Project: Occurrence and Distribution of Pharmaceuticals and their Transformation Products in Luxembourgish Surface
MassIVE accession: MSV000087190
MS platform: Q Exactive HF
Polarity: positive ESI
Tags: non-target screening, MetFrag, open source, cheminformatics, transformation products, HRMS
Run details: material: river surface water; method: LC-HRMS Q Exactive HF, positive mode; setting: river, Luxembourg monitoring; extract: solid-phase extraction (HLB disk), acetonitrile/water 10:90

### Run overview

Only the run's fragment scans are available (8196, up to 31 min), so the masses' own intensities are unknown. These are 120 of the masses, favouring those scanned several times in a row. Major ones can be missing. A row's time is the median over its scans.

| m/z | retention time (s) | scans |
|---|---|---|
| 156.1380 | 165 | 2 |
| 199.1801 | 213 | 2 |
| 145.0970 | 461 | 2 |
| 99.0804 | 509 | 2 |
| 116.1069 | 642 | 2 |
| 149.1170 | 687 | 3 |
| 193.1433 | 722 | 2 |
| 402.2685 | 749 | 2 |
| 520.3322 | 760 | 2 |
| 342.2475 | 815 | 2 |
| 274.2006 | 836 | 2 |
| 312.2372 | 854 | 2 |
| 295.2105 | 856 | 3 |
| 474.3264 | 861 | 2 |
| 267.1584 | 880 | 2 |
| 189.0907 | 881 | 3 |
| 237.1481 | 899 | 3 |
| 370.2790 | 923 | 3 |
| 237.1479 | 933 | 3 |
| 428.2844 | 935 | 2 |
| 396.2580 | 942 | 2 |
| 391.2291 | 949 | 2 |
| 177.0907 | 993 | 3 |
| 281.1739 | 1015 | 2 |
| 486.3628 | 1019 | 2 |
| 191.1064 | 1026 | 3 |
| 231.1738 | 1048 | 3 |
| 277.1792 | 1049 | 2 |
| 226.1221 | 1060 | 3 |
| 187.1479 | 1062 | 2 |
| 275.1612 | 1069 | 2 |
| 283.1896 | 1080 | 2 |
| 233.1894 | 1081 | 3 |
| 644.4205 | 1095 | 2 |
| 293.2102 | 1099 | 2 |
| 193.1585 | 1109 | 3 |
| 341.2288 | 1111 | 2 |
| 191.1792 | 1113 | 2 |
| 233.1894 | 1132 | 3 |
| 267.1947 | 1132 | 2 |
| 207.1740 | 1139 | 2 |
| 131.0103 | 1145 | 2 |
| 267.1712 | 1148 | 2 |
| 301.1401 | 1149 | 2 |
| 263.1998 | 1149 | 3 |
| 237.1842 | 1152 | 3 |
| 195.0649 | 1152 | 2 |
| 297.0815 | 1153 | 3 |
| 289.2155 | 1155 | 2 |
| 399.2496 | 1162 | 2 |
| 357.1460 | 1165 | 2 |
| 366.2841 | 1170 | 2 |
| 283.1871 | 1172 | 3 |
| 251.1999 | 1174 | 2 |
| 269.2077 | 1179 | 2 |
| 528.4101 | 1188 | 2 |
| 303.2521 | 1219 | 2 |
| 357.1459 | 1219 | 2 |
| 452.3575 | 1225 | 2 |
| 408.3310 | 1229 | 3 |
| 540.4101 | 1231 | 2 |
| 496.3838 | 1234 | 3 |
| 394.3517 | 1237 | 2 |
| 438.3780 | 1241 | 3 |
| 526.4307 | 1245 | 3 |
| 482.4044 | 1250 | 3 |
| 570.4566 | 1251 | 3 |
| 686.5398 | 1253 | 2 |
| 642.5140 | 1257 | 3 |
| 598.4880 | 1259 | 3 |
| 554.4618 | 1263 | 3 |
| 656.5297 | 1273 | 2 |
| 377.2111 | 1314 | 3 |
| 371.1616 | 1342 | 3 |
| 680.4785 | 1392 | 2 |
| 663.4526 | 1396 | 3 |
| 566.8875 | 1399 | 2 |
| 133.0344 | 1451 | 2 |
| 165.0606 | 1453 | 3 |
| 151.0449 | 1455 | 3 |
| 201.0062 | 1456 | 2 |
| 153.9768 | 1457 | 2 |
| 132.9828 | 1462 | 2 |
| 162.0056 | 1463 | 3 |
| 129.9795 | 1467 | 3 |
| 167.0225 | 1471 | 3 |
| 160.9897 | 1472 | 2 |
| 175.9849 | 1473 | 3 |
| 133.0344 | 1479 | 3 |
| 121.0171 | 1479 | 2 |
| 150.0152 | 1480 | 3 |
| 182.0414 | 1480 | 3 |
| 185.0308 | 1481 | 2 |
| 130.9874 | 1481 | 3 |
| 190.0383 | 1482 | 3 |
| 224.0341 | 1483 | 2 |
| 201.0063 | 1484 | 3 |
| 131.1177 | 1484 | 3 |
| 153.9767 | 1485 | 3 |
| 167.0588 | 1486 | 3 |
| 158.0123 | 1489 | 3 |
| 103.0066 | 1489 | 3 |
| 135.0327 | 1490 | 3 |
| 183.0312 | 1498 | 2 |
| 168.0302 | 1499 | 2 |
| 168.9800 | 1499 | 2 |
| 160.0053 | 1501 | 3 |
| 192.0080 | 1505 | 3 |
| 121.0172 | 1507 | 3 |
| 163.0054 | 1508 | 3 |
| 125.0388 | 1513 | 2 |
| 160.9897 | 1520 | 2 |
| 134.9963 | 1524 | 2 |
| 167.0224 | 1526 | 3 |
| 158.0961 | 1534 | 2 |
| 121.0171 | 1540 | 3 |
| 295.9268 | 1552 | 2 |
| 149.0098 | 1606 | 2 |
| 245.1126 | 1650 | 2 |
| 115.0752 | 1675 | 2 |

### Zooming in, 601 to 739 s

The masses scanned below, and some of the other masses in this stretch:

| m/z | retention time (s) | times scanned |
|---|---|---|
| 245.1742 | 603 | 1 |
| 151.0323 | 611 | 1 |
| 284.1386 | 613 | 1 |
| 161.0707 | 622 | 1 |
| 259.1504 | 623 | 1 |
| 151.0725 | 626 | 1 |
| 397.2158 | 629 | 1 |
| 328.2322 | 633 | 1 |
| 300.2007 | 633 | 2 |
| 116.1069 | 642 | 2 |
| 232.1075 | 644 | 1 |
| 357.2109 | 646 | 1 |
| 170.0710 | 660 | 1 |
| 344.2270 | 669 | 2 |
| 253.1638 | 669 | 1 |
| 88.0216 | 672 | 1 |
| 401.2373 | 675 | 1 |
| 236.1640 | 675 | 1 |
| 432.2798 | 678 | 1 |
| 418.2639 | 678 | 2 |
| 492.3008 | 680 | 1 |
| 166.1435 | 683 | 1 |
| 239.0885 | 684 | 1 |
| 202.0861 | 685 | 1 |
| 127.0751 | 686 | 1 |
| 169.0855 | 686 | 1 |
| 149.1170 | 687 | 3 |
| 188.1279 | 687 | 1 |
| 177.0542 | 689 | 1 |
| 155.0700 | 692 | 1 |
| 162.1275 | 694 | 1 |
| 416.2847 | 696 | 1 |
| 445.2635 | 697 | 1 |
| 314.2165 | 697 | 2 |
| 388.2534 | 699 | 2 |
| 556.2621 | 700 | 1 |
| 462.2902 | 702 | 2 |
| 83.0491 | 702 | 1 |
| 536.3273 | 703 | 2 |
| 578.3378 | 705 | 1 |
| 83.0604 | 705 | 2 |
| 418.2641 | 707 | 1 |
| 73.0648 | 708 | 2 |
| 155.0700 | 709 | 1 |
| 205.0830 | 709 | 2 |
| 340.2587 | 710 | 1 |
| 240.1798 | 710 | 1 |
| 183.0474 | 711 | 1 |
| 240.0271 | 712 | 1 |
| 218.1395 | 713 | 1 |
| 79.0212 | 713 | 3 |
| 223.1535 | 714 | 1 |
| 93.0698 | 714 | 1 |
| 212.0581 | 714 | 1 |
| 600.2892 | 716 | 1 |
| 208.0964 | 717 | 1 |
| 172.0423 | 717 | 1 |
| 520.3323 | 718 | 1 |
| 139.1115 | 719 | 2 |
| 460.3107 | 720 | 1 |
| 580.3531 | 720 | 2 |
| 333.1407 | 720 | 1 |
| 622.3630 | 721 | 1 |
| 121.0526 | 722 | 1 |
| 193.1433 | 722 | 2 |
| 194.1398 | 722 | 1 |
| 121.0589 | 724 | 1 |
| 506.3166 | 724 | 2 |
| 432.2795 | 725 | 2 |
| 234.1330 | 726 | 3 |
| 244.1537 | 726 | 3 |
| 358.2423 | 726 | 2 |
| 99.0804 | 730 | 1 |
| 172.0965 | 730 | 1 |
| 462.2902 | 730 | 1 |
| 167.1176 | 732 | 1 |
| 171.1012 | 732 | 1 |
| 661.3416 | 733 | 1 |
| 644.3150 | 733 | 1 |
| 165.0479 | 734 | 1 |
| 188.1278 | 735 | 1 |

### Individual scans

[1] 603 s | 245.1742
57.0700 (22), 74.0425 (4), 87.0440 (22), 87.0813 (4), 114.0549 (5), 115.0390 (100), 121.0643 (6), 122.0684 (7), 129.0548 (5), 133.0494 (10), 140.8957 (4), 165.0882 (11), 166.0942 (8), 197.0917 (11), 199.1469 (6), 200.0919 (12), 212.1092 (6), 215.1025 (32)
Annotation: Best ion formula, uncertain: C13H25O4+.
Peak formulas, by exact mass:
m/z 133.0494 C5H9O4+ (C8H16 lost)
m/z 129.0548 C6H9O3+ (C7H16O lost)
m/z 121.0643 C8H9O+
m/z 115.0390 C5H7O3+ (C8H18O lost)
m/z 87.0813 C5H11O+ (C8H14O3 lost)
m/z 87.0440 C4H7O2+ (C9H18O2 lost)
m/z 57.0700 C4H9+ (C9H16O4 lost)

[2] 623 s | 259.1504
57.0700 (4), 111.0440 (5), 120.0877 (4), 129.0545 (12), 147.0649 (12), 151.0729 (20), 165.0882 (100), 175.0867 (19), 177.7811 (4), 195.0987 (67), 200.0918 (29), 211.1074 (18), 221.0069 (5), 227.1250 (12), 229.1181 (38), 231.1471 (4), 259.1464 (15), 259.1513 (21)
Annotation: Ion C9H19N6O3+, likely [M+H]+ of C9H18N6O3; structure open.
Chance of each structure for C9H18N6O3 [M+H]+:
CON(C)c1nc(N(C)OC)nc(N(C)OC)n1 (0.17)
COCNc1nc(NCOC)nc(NCOC)n1 (0.15)
COCNc1nc(N)nc(N(COC)COC)n1 (0.11)
COCN(C)c1nc(N)nc(N(CO)COC)n1 (0.05)
COCNc1nc(CN(C)O)nc(NCOC)n1 (0.04)
none of these (0.48)
Peak formulas, by exact mass:
m/z 259.1513 C9H19N6O3+ precursor
m/z 229.1181 C8H15N5O3+•
m/z 227.1250 C8H15N6O2+ (CH4O lost)
m/z 211.1074 C8H13N5O2+•
m/z 195.0987 C7H11N6O+
m/z 165.0882 C6H9N6+
m/z 57.0700 C4H9+

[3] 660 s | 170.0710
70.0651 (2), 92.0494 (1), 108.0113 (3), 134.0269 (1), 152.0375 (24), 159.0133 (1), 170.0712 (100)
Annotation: Formula C10H7N3 ([M+H]+), rings plus double bonds: 9. No structure assigned.

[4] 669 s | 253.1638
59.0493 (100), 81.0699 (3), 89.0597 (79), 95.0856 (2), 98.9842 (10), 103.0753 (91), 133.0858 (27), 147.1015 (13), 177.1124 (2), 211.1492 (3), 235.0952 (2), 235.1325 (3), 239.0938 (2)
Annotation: Putatively 2,5,8,11,14-Pentaoxahexadecan-16-ol (C11H24O6, [M+H]+): COCCOCCOCCOCCOCCO.
Peak formulas, by exact mass:
m/z 177.1124 C8H17O4+ (C3H8O2 lost)
m/z 147.1015 C7H15O3+ from *CCOCCOCCOC
m/z 133.0858 C6H13O3+ (C5H12O3 lost)
m/z 103.0753 C5H11O2+ from *CCOCCOC
m/z 89.0597 C4H9O2+ (C7H16O4 lost)
m/z 59.0493 C3H7O+ (C8H18O5 lost)

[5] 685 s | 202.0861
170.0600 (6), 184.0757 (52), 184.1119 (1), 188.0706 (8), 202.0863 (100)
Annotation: C12H12NO2+ fits the precursor's mass; [M+H]+ of C12H11NO2. Structure not assigned.
Peak formulas, by exact mass:
m/z 202.0863 C12H12NO2+ precursor
m/z 188.0706 C11H10NO2+ (CH2 lost)
m/z 184.0757 C12H10NO+ (H2O lost)
m/z 170.0600 C11H8NO+ (CH4O lost)

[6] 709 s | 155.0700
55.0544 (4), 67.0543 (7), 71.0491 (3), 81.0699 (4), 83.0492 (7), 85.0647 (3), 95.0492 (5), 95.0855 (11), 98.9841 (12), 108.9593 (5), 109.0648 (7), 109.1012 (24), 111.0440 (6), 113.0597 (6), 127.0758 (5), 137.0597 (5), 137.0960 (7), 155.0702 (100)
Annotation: Best ion formula, uncertain: C8H11O3+. Possibly formed in the source.
Peak formulas, by exact mass:
m/z 155.0702 C8H11O3+ precursor
m/z 137.0597 C8H9O2+ (H2O lost)
m/z 127.0758 C7H11O2+ (CO lost)
m/z 113.0597 C6H9O2+ (C2H2O lost)
m/z 111.0440 C6H7O2+ (C2H4O lost)
m/z 109.0648 C7H9O+ (CH2O2 lost)
m/z 95.0492 C6H7O+ (C2H4O2 lost)
m/z 85.0647 C5H9O+ (C3H2O2 lost)
m/z 83.0492 C5H7O+ (C3H4O2 lost)
m/z 81.0699 C6H9+ (C2H2O3 lost)
m/z 71.0491 C4H7O+ (C4H4O2 lost)
m/z 67.0543 C5H7+ (C3H4O3 lost)
m/z 55.0544 C4H7+ (C4H4O3 lost)

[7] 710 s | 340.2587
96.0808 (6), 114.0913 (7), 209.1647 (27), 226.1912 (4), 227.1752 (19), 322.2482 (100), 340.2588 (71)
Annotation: Likely O=C1CCCCCNC(=O)CCCCCNC(=O)CCCCCN1 (C18H33N3O3, [M+H]+).
Chance of each structure for C18H33N3O3 [M+H]+:
O=C1CCCCCNC(=O)CCCCCNC(=O)CCCCCN1 (0.75)
none of these (0.25)
Peak formulas, by exact mass:
m/z 340.2588 C18H34N3O3+ precursor
m/z 322.2482 C18H32N3O2+ (H2O lost)
m/z 227.1752 C12H23N2O2+ (C6H11NO lost)
m/z 209.1647 C12H21N2O+ (C6H13NO2 lost)
m/z 114.0913 C6H12NO+
m/z 96.0808 C6H10N+

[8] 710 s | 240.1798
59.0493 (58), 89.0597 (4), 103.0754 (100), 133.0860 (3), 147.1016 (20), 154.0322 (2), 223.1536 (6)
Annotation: [M+NH4]+ of C10H22O5: Tetraglyme, COCCOCCOCCOCCOC. Class: Organooxygen compounds.
Chance of each structure for C10H22O5 [M+NH4]+:
Tetraglyme, COCCOCCOCCOCCOC (0.99)
none of these (0.01)
Peak formulas, by exact mass:
m/z 223.1536 C10H23O5+ (NH3 lost)
m/z 147.1016 C7H15O3+ from *CCOCCOCCOC
m/z 103.0754 C5H11O2+ from *CCOCCOC
m/z 59.0493 C3H7O+

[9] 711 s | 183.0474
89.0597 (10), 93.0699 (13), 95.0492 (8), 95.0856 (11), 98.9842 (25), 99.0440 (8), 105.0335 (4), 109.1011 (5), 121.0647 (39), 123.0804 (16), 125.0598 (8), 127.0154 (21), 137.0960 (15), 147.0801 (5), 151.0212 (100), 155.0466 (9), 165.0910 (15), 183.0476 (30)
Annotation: Ion C9H11O2S+, likely [M+H]+ of C9H10O2S; structure open.
Peak formulas, by exact mass:
m/z 183.0476 C9H11O2S+ precursor
m/z 151.0212 C8H7OS+ (CH4O lost)
m/z 125.0598 C7H9O2+ (C2H2S lost)
m/z 123.0804 C8H11O+ (COS lost)
m/z 121.0647 C8H9O+ (CH2OS lost)
m/z 105.0335 C7H5O+ (C2H6OS lost)
m/z 99.0440 C5H7O2+ (C4H4S lost)
m/z 95.0856 C7H11+ (C2O2S lost)
m/z 95.0492 C6H7O+ (C3H4OS lost)
m/z 93.0699 C7H9+ (C2H2O2S lost)

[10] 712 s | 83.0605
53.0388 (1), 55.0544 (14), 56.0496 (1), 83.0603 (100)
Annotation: Ion C4H7N2+, likely [M+H]+ of C4H6N2; structure open.

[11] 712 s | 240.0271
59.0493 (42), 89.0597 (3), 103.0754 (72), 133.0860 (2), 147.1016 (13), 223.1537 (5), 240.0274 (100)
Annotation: Ranked ion formulas (unconfirmed): C6H11NO7P+, score 0.30. By mass alone: 59.0493 C3H7O+.

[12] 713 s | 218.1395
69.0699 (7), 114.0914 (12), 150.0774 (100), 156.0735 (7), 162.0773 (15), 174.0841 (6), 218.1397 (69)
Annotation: Ion C11H16N5+, likely [M+H]+ of C11H15N5; structure open.
Chance of each structure for C11H15N5 [M+H]+:
9-methyl-N-(3-methylbut-2-enyl)purin-6-amine, CC(C)=CCNc1ncnc2c1ncn2C (0.38)
CC(C)=CCNc1ncnc2c1cnn2C (0.17)
N-methyl-N-(3-methylbut-2-enyl)-7H-purin-6-amine, CC(C)=CCN(C)c1ncnc2nc[nH]c12 (0.04)
7-methyl-N-(3-methylbut-2-enyl)purin-6-amine, CC(C)=CCNc1ncnc2ncn(C)c12 (0.03)
none of these (0.38)
Peak formulas, by exact mass:
m/z 218.1397 C11H16N5+ precursor
m/z 162.0773 C7H8N5+ (C4H8 lost)
m/z 150.0774 C6H8N5+ (C5H8 lost)
m/z 69.0699 C5H9+ (C6H7N5 lost)

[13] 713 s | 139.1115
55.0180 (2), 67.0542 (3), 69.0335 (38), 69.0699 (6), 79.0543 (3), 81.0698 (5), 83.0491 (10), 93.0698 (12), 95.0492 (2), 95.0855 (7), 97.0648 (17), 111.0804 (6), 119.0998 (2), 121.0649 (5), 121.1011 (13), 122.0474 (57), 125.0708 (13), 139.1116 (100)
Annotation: [M+H]+ of C9H14O; best candidate, uncertain: Isophorone, CC1=CC(=O)CC(C)(C)C1.
Chance of each structure for C9H14O [M+H]+:
Isophorone, CC1=CC(=O)CC(C)(C)C1 (0.51)
none of these (0.49)
Peak formulas, by exact mass:
m/z 139.1116 C9H15O+ precursor
m/z 121.1011 C9H13+ (H2O lost)
m/z 111.0804 C7H11O+ (C2H4 lost)
m/z 97.0648 C6H9O+ (C3H6 lost)
m/z 95.0855 C7H11+ (C2H4O lost)
m/z 93.0698 C7H9+ (C2H6O lost)
m/z 83.0491 C5H7O+ (C4H8 lost)
m/z 81.0698 C6H9+ (C3H6O lost)
m/z 79.0543 C6H7+ (C3H8O lost)
m/z 69.0699 C5H9+ (C4H6O lost)
m/z 69.0335 C4H5O+ (C5H10 lost)
m/z 67.0542 C5H7+ (C4H8O lost)

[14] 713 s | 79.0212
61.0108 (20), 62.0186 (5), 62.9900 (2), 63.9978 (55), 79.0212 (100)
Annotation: [M+H]+ of C2H6OS: Dimethyl sulfoxide, C[S+](C)[O-].
Chance of each structure for C2H6OS [M+H]+:
Dimethyl sulfoxide, C[S+](C)[O-] (0.90)
none of these (0.10)
Peak formulas, by exact mass:
m/z 79.0212 C2H7OS+ precursor
m/z 61.0108 C2H5S+ (H2O lost)

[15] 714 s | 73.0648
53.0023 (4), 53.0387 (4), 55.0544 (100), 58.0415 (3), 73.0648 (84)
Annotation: Ion C4H9O+, likely [M+H]+ of C4H8O; structure open.
Chance of each structure for C4H8O [M+H]+:
Butanone, CCC(C)=O (0.47)
2-methylpropanal, CC(C)C=O (0.11)
none of these (0.42)
Peak formulas, by exact mass:
m/z 73.0648 C4H9O+ precursor
m/z 55.0544 C4H7+ (H2O lost)

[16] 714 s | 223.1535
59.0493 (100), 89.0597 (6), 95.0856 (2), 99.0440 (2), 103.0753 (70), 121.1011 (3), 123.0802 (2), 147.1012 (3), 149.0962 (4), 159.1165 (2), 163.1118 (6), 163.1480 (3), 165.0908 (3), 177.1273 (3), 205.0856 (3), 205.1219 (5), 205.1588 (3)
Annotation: Appears at about the same time as scan 8, and the two masses fit one molecule, C10H22O5, as [M+NH4]+ there and [M+H]+ here. [M+H]+ of C10H22O5; best candidate, uncertain: Tetraglyme, COCCOCCOCCOCCOC.
Chance of each structure for C10H22O5 [M+H]+:
Tetraglyme, COCCOCCOCCOCCOC (0.64)
none of these (0.36)
Peak formulas, by exact mass:
m/z 103.0753 C5H11O2+ (C5H12O3 lost)
m/z 89.0597 C4H9O2+ (C6H14O3 lost)
m/z 59.0493 C3H7O+ (C7H16O4 lost)

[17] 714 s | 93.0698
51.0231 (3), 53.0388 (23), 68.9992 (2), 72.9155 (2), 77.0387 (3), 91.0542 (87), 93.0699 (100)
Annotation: The ion is C7H9+.

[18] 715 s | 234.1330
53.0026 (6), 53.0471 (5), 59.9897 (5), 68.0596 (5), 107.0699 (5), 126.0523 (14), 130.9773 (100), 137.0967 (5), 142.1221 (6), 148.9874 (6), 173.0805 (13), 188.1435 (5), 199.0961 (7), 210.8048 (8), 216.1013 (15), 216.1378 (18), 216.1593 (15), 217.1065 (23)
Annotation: Best ion formula, uncertain: C10H20NO5+. Another ion of the same compound would help confirm this.

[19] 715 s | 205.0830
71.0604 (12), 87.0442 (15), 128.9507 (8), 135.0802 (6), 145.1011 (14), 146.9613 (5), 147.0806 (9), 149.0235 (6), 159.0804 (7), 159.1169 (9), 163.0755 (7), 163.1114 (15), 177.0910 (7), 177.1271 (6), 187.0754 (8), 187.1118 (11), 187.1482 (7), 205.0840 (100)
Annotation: The ion is C10H14NaO3+. Another ion of the same compound would help confirm this.

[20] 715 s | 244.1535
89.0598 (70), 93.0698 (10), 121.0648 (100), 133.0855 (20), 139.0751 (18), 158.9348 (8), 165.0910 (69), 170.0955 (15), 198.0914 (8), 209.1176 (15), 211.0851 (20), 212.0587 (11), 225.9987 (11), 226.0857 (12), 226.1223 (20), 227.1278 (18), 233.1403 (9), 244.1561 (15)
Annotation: [M+NH4]+ of C12H18O4; best candidate, uncertain: 2-[2-(2-phenoxyethoxy)ethoxy]ethanol, OCCOCCOCCOc1ccccc1. Class: Phenol ethers.
Chance of each structure for C12H18O4 [M+NH4]+:
2-[2-(2-phenoxyethoxy)ethoxy]ethanol, OCCOCCOCCOc1ccccc1 (0.60)
none of these (0.40)
Peak formulas, by exact mass:
m/z 244.1561 C12H22NO4+ precursor
m/z 227.1278 C12H19O4+ (NH3 lost)
m/z 209.1176 C12H17O3+ (H2O + NH3 lost)
m/z 165.0910 C10H13O2+
m/z 139.0751 C8H11O2+ (C4H11NO2 lost)
m/z 133.0855 C6H13O3+ (C6H9NO lost)
m/z 121.0648 C8H9O+
m/z 93.0698 C7H9+ (C5H13NO4 lost)
m/z 89.0598 C4H9O2+ (C8H13NO2 lost)

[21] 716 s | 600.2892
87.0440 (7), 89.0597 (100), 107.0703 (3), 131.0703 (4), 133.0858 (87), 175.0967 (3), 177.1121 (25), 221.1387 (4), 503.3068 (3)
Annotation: [M+NH4]+ of C22H46O15S; best candidate, uncertain: O=S(=O)(O)OCCOCCOCCOCCOCCOCCOCCOCCOCCOCCOCCO.
Chance of each structure for C22H46O15S [M+NH4]+:
O=S(=O)(O)OCCOCCOCCOCCOCCOCCOCCOCCOCCOCCOCCO (0.66)
none of these (0.34)
Peak formulas, by exact mass:
m/z 177.1121 C8H17O4+
m/z 133.0858 C6H13O3+
m/z 131.0703 C6H11O3+
m/z 89.0597 C4H9O2+
m/z 87.0440 C4H7O2+

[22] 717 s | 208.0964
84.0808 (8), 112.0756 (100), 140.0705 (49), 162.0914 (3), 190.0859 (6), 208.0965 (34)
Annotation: Likely 1-[2-(furan-2-yl)-2-oxoethyl]piperidin-2-one, O=C(CN1CCCCC1=O)c1ccco1 (C11H13NO3, [M+H]+).
Chance of each structure for C11H13NO3 [M+H]+:
1-[2-(furan-2-yl)-2-oxoethyl]piperidin-2-one, O=C(CN1CCCCC1=O)c1ccco1 (0.78)
none of these (0.22)
Peak formulas, by exact mass:
m/z 208.0965 C11H14NO3+ precursor
m/z 190.0859 C11H12NO2+ (H2O lost)
m/z 140.0705 C7H10NO2+ from *C(=O)CN1CCCCC1=O
m/z 112.0756 C6H10NO+ from *CN1CCCCC1=O
m/z 84.0808 C5H10N+ tetrahydropyridinium (piperidine type)

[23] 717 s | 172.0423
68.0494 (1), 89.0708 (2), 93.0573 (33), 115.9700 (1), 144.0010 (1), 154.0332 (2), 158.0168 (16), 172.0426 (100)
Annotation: Ion C7H10NO2S+, likely [M+H]+ of C7H9NO2S; structure open.
Chance of each structure for C7H9NO2S [M+H]+:
4-(methylsulfonyl)aniline, CS(=O)(=O)c1ccc(N)cc1 (0.10)
none of these (0.90)
Peak formulas, by exact mass:
m/z 172.0426 C7H10NO2S+ precursor
m/z 93.0573 C6H7N+•

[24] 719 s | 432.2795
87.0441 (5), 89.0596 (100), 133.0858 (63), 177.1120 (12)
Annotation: [M+NH4]+ of C18H38O10; best candidate, uncertain: Nonaethylene glycol, OCCOCCOCCOCCOCCOCCOCCOCCOCCO. Class: Organooxygen compounds.
Chance of each structure for C18H38O10 [M+NH4]+:
Nonaethylene glycol, OCCOCCOCCOCCOCCOCCOCCOCCOCCO (0.68)
none of these (0.32)
Peak formulas, by exact mass:
m/z 177.1120 C8H17O4+
m/z 133.0858 C6H13O3+
m/z 89.0596 C4H9O2+
m/z 87.0441 C4H7O2+

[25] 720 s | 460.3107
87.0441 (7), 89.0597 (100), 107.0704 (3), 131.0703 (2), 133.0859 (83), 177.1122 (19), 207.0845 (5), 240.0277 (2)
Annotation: Tentatively OCCOCCOCCOCCOCCCCOCCOCCOCCOCCO or a related isomer (C20H42O10, [M+NH4]+). Class: Organooxygen compounds.
Chance of each structure for C20H42O10 [M+NH4]+:
OCCOCCOCCOCCOCCCCOCCOCCOCCOCCO (0.30)
PEG-10EO, CCOCCOCCOCCOCCOCCOCCOCCOCCOCCO (0.08)
none of these (0.62)
Peak formulas, by exact mass:
m/z 177.1122 C8H17O4+
m/z 133.0859 C6H13O3+
m/z 89.0597 C4H9O2+
m/z 87.0441 C4H7O2+

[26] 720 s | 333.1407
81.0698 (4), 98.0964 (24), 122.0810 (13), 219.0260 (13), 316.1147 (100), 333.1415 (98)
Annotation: [M+H]+ of C15H19F3N2O3; best candidate, uncertain: Flecainide meta-O-dealkylated, O=C(NCC1CCCCN1)c1cc(O)ccc1OCC(F)(F)F.
Chance of each structure for C15H19F3N2O3 [M+H]+:
Flecainide meta-O-dealkylated, O=C(NCC1CCCCN1)c1cc(O)ccc1OCC(F)(F)F (0.69)
none of these (0.31)
Peak formulas, by exact mass:
m/z 333.1415 C15H20F3N2O3+ precursor
m/z 316.1147 C15H17F3NO3+ (NH3 lost)
m/z 219.0260 C9H6F3O3+ (C6H14N2 lost)
m/z 122.0810 C4H12NO3+
m/z 98.0964 C6H12N+

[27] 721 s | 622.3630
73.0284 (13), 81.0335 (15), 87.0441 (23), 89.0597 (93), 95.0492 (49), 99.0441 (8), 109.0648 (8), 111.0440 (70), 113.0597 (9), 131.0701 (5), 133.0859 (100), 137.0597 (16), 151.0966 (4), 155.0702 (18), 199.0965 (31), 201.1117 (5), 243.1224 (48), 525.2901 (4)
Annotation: Ranked ion formulas (unconfirmed): C26H56NO15+, score 0.11. By mass alone: 89.0597 C4H9O2+, 87.0441 C4H7O2+, 73.0284 C3H5O2+.

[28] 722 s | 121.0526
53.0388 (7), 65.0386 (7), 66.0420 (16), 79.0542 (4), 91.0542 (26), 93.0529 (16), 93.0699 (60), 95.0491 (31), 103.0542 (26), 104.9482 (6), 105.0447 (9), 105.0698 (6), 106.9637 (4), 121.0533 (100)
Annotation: By mass alone: 91.0542 C7H7+, 79.0542 C6H7+, 65.0386 C5H5+, 53.0388 C4H5+.

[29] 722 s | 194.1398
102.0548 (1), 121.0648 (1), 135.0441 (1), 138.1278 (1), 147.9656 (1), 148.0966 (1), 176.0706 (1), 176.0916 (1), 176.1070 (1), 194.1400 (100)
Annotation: Best ion formula, uncertain: C9H16N5+.

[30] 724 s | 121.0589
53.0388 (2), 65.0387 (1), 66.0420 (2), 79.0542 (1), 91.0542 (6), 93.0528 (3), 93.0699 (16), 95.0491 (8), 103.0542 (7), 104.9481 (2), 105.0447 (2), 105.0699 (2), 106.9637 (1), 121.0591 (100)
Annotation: Best ion formula, uncertain: C6H6N3+. The selected precursor is its M+1 isotope peak.

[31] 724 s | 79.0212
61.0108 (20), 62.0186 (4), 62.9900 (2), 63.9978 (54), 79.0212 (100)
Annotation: [M+H]+ of C2H6OS: Dimethyl sulfoxide, C[S+](C)[O-].
Chance of each structure for C2H6OS [M+H]+:
Dimethyl sulfoxide, C[S+](C)[O-] (0.90)
none of these (0.10)
Peak formulas, by exact mass:
m/z 79.0212 C2H7OS+ precursor
m/z 61.0108 C2H5S+ (H2O lost)

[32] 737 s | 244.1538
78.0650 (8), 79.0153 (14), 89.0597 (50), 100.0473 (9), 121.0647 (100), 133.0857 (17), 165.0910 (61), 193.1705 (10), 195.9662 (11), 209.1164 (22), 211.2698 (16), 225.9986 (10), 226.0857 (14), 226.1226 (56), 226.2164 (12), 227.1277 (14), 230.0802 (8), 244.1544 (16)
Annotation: Likely 2-[2-(2-phenoxyethoxy)ethoxy]ethanol, OCCOCCOCCOc1ccccc1 (C12H18O4, [M+NH4]+).
Chance of each structure for C12H18O4 [M+NH4]+:
2-[2-(2-phenoxyethoxy)ethoxy]ethanol, OCCOCCOCCOc1ccccc1 (0.73)
none of these (0.27)
Peak formulas, by exact mass:
m/z 244.1544 C12H22NO4+ precursor
m/z 209.1164 C12H17O3+ (H2O + NH3 lost)
m/z 165.0910 C10H13O2+ from *CCOCCOc1ccccc1
m/z 133.0857 C6H13O3+ from *CCOCCOCCO
m/z 121.0647 C8H9O+ from *CCOc1ccccc1
m/z 89.0597 C4H9O2+ from *CCOCCO

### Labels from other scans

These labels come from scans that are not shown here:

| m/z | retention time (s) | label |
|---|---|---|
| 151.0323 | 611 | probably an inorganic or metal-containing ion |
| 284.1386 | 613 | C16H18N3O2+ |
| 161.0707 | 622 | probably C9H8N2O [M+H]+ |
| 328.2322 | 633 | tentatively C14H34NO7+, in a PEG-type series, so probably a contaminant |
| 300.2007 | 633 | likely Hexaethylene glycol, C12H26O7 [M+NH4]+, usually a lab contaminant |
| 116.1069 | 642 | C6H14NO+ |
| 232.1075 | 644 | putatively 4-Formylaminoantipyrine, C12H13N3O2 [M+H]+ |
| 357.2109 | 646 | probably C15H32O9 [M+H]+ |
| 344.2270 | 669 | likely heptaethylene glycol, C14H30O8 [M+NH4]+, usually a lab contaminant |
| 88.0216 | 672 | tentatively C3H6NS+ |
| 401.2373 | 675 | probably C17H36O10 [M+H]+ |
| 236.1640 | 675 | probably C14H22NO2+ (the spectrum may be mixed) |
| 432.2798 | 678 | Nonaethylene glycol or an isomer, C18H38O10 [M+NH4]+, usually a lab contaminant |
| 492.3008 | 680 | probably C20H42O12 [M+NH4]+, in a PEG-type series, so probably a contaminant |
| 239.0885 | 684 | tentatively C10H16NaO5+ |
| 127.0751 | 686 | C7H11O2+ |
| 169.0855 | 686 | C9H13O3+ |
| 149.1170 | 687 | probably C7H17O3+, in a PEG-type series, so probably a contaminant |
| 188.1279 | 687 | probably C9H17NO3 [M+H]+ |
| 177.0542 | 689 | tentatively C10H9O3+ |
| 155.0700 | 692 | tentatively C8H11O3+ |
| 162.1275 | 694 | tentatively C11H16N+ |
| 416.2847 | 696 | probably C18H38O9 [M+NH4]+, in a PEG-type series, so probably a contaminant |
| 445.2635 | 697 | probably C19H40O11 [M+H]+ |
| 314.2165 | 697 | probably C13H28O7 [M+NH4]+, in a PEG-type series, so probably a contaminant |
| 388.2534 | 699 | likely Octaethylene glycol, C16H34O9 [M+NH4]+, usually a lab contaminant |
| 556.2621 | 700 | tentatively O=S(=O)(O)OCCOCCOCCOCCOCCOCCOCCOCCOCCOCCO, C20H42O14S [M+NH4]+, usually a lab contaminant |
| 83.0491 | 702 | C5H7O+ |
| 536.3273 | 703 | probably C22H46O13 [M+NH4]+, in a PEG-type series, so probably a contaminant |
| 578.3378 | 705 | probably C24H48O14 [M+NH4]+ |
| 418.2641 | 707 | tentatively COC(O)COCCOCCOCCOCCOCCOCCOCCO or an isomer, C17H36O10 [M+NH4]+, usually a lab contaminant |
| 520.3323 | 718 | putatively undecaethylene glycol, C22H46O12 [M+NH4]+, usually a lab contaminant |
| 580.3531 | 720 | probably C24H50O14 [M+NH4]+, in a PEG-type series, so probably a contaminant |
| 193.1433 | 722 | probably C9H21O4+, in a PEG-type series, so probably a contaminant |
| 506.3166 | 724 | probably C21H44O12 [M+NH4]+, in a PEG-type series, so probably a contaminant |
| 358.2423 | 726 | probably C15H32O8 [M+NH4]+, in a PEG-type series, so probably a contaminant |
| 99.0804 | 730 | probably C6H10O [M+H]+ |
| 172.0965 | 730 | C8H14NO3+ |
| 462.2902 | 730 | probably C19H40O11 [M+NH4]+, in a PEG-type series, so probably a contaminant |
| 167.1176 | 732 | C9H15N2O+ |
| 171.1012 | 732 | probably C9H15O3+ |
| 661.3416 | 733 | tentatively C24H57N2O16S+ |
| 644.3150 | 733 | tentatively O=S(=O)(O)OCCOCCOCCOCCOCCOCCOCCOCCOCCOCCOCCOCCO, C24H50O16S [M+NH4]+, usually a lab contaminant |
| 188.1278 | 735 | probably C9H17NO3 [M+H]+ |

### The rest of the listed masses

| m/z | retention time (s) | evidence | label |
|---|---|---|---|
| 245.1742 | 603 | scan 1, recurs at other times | tentatively C13H25O4+ (perhaps background, or a peak's tail) |
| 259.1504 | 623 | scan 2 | probably C9H18N6O3 [M+H]+ |
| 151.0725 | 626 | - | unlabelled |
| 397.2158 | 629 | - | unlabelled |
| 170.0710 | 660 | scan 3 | probably C10H7N3 [M+H]+ |
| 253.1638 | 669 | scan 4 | putatively 2,5,8,11,14-Pentaoxahexadecan-16-ol, C11H24O6 [M+H]+, usually a lab contaminant |
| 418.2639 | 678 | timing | probably [M+NH4]+ of the molecule that gives 401.2373 (C17H36O10) |
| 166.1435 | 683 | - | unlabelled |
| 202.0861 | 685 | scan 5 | probably C12H11NO2 [M+H]+ |
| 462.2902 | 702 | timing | probably [M+NH4]+ of the molecule that gives 445.2635 (C19H40O11) |
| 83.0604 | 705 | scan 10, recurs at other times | probably C4H6N2 [M+H]+ (perhaps background, or a peak's tail) |
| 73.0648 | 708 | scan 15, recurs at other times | probably C4H8O [M+H]+ (perhaps background, or a peak's tail) |
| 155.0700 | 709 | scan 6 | tentatively C8H11O3+ |
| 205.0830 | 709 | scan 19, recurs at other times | probably C10H14NaO3+ (perhaps background, or a peak's tail) |
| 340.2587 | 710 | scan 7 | likely O=C1CCCCCNC(=O)CCCCCNC(=O)CCCCCN1, C18H33N3O3 [M+H]+, usually a lab contaminant |
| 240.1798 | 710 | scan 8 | Tetraglyme, C10H22O5 [M+NH4]+, usually a lab contaminant |
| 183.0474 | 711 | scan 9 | probably C9H10O2S [M+H]+ |
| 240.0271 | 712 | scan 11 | unlabelled |
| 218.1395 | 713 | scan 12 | probably C11H15N5 [M+H]+ |
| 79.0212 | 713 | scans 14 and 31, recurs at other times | Dimethyl sulfoxide, C2H6OS [M+H]+, usually a lab contaminant (perhaps background, or a peak's tail) |
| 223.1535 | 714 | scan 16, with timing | probably [M+H]+ of the molecule that gives 240.1798 (Tetraglyme), usually a lab contaminant |
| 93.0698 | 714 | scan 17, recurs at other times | probably C7H9+ (perhaps background, or a peak's tail) |
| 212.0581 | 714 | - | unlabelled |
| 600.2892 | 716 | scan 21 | tentatively O=S(=O)(O)OCCOCCOCCOCCOCCOCCOCCOCCOCCOCCOCCO, C22H46O15S [M+NH4]+, usually a lab contaminant |
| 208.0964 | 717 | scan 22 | likely 1-[2-(furan-2-yl)-2-oxoethyl]piperidin-2-one, C11H13NO3 [M+H]+ |
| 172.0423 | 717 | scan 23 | probably C7H9NO2S [M+H]+ |
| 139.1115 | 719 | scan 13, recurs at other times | tentatively Isophorone, C9H14O [M+H]+ (perhaps background, or a peak's tail) |
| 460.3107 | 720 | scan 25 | tentatively OCCOCCOCCOCCOCCCCOCCOCCOCCOCCO or an isomer, C20H42O10 [M+NH4]+, usually a lab contaminant |
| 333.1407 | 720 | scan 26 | tentatively Flecainide meta-O-dealkylated, C15H19F3N2O3 [M+H]+ |
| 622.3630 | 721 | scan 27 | unlabelled |
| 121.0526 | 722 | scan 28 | unlabelled |
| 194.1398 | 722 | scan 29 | tentatively C9H16N5+ |
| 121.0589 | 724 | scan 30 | perhaps an isotope peak of C6H6N3+ |
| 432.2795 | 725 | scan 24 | tentatively Nonaethylene glycol, C18H38O10 [M+NH4]+, usually a lab contaminant |
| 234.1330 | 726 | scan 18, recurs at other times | tentatively C10H20NO5+ (perhaps background, or a peak's tail) |
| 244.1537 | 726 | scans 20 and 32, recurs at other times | likely 2-[2-(2-phenoxyethoxy)ethoxy]ethanol, C12H18O4 [M+NH4]+, usually a lab contaminant (perhaps background, or a peak's tail) |
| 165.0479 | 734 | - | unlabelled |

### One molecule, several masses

- At 675 s, 2 masses probably come from one molecule, C17H36O10: 401.2373 [M+H]+ and 418.2639 [M+NH4]+.
- At 697 s, 2 masses probably come from one molecule, C19H40O11: 445.2635 [M+H]+ and 462.2902 [M+NH4]+.
- At 710 s, 2 masses probably come from one molecule, Tetraglyme (C10H22O5), usually a lab contaminant: 240.1798 [M+NH4]+ and 223.1535 [M+H]+.